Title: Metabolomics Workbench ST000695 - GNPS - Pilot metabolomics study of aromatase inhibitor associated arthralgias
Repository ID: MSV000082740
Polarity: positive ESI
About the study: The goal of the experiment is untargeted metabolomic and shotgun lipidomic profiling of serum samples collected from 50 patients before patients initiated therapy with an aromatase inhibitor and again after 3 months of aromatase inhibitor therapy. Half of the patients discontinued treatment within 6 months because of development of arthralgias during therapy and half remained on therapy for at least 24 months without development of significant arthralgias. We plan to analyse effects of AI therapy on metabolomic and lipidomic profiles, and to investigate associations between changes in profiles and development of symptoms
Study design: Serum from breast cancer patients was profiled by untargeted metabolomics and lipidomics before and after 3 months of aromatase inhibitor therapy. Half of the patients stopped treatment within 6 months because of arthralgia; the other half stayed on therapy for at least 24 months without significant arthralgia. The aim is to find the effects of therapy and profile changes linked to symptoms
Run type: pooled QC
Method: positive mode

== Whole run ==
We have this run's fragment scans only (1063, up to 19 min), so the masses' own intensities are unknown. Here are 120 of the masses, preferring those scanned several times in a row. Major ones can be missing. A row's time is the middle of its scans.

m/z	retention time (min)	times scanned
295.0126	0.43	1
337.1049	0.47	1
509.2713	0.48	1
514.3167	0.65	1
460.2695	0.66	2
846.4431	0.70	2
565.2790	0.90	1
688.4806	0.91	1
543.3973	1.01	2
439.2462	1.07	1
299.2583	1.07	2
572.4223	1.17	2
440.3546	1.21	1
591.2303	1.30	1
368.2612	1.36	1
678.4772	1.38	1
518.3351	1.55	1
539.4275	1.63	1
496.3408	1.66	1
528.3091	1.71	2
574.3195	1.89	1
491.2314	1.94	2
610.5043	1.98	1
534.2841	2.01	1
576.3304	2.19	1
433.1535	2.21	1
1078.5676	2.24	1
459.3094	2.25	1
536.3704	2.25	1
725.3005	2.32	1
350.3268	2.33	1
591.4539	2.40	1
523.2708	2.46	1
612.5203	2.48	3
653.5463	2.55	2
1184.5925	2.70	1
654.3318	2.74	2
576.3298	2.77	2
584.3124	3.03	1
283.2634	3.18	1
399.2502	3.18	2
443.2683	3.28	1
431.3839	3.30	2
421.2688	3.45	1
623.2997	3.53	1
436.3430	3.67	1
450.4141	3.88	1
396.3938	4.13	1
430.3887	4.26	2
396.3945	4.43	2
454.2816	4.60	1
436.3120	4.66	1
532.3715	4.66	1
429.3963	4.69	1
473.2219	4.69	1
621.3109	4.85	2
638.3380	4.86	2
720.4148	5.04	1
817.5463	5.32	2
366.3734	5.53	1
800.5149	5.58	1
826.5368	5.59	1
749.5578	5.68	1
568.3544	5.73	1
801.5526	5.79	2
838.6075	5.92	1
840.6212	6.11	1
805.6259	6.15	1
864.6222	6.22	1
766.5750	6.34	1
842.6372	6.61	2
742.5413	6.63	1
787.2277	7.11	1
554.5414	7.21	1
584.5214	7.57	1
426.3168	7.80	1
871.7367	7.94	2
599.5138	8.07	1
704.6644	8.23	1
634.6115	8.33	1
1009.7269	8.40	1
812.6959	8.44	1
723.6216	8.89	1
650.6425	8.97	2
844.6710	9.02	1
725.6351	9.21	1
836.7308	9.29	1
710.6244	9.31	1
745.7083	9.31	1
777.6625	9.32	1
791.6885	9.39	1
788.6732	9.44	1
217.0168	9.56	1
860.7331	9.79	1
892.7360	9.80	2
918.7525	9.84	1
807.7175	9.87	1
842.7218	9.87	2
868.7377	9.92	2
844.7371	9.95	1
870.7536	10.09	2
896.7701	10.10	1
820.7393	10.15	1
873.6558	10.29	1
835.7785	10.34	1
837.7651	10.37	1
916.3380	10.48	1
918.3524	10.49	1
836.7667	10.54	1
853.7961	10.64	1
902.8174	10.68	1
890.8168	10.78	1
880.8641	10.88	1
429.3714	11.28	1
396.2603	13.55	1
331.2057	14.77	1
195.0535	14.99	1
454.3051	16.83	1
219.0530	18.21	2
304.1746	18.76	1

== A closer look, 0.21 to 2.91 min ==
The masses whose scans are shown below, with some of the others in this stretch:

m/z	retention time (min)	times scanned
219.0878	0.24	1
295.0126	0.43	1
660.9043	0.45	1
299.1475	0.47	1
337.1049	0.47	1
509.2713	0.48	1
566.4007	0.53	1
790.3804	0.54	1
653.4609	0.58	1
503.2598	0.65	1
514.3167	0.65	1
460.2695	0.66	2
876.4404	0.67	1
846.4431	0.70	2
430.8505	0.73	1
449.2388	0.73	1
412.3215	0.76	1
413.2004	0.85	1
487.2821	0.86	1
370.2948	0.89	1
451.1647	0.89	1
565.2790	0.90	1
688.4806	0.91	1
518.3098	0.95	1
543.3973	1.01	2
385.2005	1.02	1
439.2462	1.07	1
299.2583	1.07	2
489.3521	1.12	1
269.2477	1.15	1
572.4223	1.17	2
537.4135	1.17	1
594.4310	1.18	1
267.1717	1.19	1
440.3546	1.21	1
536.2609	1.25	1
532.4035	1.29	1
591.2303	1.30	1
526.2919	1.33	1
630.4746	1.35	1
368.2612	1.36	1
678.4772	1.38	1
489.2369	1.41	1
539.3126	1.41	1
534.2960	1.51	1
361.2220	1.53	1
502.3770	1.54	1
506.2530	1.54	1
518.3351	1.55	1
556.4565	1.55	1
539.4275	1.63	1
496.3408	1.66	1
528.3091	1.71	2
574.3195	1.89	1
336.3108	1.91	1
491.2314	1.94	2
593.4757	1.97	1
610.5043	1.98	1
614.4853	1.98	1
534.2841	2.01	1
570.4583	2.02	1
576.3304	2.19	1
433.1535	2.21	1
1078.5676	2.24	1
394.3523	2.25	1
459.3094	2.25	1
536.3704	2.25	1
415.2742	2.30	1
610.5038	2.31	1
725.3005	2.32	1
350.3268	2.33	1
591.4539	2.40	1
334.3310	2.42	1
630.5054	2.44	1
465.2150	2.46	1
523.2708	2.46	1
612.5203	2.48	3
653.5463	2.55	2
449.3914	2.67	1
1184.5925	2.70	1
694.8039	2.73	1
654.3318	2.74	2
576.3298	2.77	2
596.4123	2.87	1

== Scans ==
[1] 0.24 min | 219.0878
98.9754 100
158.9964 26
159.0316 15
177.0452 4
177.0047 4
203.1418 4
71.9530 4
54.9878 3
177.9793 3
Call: Reads as metal adduct ion.

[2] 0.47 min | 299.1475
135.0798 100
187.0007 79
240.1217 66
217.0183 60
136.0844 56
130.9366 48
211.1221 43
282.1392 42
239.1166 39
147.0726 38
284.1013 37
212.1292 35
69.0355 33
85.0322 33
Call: No annotation.

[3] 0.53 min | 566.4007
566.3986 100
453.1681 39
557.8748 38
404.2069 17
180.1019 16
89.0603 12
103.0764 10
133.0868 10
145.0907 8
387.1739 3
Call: By mass alone: 103.0764 C5H11O2+, 89.0603 C4H9O2+. Commonly read as 89.0603 (polyethylene glycol unit), though other structures fit.

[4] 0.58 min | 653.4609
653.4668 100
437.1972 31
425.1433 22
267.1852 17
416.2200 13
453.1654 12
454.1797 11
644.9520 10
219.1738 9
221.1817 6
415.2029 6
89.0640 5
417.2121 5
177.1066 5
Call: Unknown.

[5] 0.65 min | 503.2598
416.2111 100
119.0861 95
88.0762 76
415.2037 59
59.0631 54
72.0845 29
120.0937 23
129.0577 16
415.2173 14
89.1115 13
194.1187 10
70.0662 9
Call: By mass alone: 119.0861 C9H11+, 88.0762 C4H10NO+, 70.0662 C4H8N+.

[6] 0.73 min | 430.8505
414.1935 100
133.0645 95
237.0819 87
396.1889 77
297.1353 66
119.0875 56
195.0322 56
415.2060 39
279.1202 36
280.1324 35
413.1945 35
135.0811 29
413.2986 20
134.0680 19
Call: By mass alone: 135.0811 C9H11O+.

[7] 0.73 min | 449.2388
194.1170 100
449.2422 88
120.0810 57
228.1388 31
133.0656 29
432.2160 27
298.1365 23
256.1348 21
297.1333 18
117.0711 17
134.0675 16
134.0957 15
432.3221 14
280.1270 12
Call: Ion formula probably C27H33N2O4+.
Peaks:
  117.0711 = C9H9+
  120.0810 = C8H10N+
  133.0656 = C9H9O+
  134.0957 = C9H12N+
  194.1170 = C11H16NO2+
  228.1388 = C15H18NO+
  256.1348 = C16H18NO2+
  298.1365 = C22H18O+•
  432.2160 = C27H30NO4+ loss of NH3
  449.2422 = C27H33N2O4+ (precursor)

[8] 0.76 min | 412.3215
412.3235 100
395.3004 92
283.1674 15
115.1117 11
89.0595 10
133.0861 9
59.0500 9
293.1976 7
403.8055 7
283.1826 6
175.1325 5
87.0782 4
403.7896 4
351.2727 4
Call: Ion formula probably C27H42NO2+.

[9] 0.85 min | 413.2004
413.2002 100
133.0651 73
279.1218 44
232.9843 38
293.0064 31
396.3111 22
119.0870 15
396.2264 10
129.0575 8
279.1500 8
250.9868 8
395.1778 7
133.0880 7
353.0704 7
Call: Unassigned.

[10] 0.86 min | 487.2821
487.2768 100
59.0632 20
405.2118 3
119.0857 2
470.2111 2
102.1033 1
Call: By mass alone: 119.0857 C9H11+, 102.1033 C4H12N3+.

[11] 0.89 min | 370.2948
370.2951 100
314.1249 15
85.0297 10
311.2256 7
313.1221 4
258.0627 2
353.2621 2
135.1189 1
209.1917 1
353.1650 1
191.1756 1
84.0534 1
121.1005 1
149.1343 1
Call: Ion formula probably C21H40NO4+. This spectrum alone may not be enough to confirm it.

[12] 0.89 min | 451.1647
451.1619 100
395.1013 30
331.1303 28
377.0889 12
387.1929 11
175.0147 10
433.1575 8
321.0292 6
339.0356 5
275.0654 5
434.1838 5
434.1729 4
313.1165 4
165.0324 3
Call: Mass differences fit C4H8 to 395.1013. Candidate ion formulas, none certain: C21H28N2O7P+ 0.12.

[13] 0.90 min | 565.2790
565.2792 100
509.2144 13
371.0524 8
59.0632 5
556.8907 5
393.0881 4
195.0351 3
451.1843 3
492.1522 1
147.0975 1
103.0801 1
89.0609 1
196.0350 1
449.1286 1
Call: Mass differences fit C4H8 to 509.2144. By mass alone: 89.0609 C4H9O2+.

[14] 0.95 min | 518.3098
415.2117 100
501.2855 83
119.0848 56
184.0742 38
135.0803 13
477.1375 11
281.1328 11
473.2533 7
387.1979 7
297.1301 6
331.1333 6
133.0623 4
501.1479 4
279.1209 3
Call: Mass differences fit NH3 to 501.2855. Candidate ion formulas, none certain: C29H44NO7+ 0.68. The first would be C29H40O7 as [M+NH4]+. Assuming C29H44NO7+: assigned product ions: 501.2855 C29H41O7+, 473.2533 C27H37O7+, 415.2117 C24H31O6+, 387.1979 C26H27O3+, 281.1328 C22H17+, 135.0803 C9H11O+, 119.0848 C9H11+.

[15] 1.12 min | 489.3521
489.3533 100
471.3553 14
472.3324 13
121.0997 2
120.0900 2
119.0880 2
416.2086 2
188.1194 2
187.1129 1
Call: Ion formula probably C28H50NaO5+. Another ion of the same compound would help confirm this.

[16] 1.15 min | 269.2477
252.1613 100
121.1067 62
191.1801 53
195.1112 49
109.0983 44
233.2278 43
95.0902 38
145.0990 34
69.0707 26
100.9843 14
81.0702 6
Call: Mass differences fit 2 H2O to 233.2278. By mass alone: 81.0702 C6H9+, 69.0707 C5H9+.

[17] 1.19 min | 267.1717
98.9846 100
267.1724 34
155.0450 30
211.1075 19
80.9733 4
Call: Candidate ion formulas, none certain: C12H28O4P+ 0.26.

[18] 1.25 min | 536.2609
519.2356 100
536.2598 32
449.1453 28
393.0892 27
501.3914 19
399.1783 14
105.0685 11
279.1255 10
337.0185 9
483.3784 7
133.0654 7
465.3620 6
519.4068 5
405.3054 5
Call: Mass differences fit NH3 to 519.2356. Candidate ion formulas, none certain: C29H39NNaO7+ 0.17.

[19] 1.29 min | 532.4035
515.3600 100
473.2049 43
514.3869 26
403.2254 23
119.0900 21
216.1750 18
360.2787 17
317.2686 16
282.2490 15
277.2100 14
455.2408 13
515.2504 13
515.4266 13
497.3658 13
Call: Mass differences fit H2O + NH3 to 497.3658.

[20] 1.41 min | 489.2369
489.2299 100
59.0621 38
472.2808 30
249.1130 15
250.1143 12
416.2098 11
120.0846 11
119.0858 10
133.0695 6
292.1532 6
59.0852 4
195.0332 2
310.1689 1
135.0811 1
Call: By mass alone: 119.0858 C9H11+, 59.0852 C4H11+.

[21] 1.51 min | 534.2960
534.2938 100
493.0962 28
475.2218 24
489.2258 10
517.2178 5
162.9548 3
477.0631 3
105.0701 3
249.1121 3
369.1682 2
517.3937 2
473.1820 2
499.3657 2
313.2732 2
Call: Ion formula C24H50KNO7P+; adduct and structure open.

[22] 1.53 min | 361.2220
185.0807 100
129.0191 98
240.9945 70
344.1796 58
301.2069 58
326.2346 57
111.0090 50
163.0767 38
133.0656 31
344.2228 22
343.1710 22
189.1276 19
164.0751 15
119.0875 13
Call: Likely Tributyl citrate, CCCCOC(=O)CC(O)(CC(=O)OCCCC)C(=O)OCCCC or a close isomer (C18H32O7, [M+H]+).

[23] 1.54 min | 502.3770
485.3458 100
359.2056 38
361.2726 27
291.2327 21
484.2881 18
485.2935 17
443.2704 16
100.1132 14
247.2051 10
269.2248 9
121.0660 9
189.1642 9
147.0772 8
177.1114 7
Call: By mass alone: 121.0660 C8H9O+, 100.1132 C6H14N+.

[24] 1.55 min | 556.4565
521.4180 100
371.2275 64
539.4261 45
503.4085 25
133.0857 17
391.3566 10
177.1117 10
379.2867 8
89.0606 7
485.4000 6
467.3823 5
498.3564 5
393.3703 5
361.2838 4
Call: Mass differences fit H2O + NH3 to 521.4180. By mass alone: 89.0606 C4H9O2+.

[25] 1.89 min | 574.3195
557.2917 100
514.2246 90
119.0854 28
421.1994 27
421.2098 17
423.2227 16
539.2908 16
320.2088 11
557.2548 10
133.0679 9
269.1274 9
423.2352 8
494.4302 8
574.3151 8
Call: Mass differences fit NH3 to 557.2917. By mass alone: 119.0854 C9H11+.

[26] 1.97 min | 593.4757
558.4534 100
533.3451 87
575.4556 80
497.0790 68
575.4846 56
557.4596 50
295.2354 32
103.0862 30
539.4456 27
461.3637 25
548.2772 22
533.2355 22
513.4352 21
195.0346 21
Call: Ion formula C36H65O6+; adduct and structure open. This scan alone may not settle the call.

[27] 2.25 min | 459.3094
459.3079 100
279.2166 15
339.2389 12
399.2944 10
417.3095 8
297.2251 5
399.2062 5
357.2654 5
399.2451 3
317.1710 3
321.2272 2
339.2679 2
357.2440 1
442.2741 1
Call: Ion formula probably C23H48KO6+. Another ion of the same compound would help confirm this.

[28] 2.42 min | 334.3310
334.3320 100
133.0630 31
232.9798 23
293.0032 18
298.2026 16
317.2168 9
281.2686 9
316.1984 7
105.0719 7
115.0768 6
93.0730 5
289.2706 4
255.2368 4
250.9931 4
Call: No confident match or formula.

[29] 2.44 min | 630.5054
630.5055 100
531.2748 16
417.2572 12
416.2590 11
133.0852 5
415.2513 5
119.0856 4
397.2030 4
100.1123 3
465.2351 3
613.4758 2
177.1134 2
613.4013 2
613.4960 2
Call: By mass alone: 119.0856 C9H11+, 100.1123 C6H14N+.

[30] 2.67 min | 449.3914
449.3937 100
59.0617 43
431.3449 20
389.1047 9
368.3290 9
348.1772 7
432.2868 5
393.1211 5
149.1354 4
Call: Ion formula probably C24H53N2O5+. Another ion of the same compound would help confirm this.

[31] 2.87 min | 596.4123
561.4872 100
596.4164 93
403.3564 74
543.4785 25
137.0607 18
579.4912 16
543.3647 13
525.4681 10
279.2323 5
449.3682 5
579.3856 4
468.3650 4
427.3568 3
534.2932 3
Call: Likely formula C33H54O8 ([M+NH4]+, ion C33H58NO8+).

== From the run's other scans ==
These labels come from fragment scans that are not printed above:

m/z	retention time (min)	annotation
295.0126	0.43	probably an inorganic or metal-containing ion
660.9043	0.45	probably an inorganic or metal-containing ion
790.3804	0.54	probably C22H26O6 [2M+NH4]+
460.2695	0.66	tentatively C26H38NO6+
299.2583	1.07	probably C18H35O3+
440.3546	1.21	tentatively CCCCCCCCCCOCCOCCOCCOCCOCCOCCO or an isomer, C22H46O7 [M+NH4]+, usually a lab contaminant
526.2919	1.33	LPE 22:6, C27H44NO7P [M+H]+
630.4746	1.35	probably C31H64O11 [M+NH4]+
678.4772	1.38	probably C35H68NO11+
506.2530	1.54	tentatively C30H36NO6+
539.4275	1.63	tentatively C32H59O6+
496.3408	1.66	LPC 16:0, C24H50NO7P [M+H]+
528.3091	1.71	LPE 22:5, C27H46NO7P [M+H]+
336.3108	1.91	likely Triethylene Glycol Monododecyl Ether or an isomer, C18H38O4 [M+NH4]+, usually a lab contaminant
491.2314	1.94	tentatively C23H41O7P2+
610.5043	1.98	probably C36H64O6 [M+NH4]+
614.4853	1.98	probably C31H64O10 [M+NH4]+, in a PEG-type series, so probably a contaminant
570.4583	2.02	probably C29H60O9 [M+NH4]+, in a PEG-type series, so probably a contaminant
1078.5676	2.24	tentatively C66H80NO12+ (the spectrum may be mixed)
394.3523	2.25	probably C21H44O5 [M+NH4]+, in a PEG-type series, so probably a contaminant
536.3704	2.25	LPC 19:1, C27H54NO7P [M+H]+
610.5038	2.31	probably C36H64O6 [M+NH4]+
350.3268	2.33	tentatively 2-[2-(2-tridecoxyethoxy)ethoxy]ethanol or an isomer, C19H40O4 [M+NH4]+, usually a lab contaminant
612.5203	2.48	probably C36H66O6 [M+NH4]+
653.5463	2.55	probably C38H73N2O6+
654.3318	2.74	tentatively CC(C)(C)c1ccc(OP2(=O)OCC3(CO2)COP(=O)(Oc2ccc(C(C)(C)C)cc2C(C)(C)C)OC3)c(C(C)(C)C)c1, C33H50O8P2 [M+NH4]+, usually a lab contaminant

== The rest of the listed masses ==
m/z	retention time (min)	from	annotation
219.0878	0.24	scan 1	probably a metal adduct ion
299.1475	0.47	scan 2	unlabelled
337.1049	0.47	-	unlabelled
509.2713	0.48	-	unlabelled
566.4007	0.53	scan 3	unlabelled
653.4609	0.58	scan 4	unlabelled
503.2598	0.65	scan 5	unlabelled
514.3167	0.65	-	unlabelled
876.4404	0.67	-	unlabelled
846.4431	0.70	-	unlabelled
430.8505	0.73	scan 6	unlabelled
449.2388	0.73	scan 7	tentatively C27H33N2O4+
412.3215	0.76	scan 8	tentatively C27H42NO2+
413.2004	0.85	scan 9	unlabelled
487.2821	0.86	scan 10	unlabelled
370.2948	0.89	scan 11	tentatively C21H40NO4+
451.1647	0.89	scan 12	unlabelled
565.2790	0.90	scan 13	unlabelled
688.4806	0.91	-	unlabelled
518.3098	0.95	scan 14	unlabelled
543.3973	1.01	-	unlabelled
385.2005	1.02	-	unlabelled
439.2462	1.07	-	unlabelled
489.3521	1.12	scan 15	tentatively C28H50NaO5+
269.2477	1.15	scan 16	unlabelled
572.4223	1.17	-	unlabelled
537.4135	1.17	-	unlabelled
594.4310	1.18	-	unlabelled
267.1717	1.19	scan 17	unlabelled
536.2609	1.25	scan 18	unlabelled
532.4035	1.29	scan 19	unlabelled
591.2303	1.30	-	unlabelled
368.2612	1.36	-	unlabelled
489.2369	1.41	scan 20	unlabelled
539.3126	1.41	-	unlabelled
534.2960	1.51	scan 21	probably C24H50KNO7P+
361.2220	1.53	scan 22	likely Tributyl citrate or an isomer, C18H32O7 [M+H]+, usually a lab contaminant
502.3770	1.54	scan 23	unlabelled
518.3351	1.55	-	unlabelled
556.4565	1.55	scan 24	unlabelled
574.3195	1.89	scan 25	unlabelled
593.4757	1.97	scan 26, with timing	probably [M+H]+ of the molecule that gives 610.5043 (C36H64O6)
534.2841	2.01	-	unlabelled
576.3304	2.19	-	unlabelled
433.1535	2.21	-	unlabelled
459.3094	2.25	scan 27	tentatively C23H48KO6+
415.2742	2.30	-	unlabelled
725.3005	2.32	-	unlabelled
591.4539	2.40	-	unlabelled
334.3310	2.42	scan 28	unlabelled
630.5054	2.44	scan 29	unlabelled
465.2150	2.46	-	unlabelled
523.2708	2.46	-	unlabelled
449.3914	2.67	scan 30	tentatively C24H53N2O5+
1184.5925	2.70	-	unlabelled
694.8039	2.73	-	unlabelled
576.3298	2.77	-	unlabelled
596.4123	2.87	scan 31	probably C33H54O8 [M+NH4]+

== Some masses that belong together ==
- At 1.98 min, 2 masses probably come from one molecule, C36H64O6: 610.5043 [M+NH4]+ and 593.4757 [M+H]+.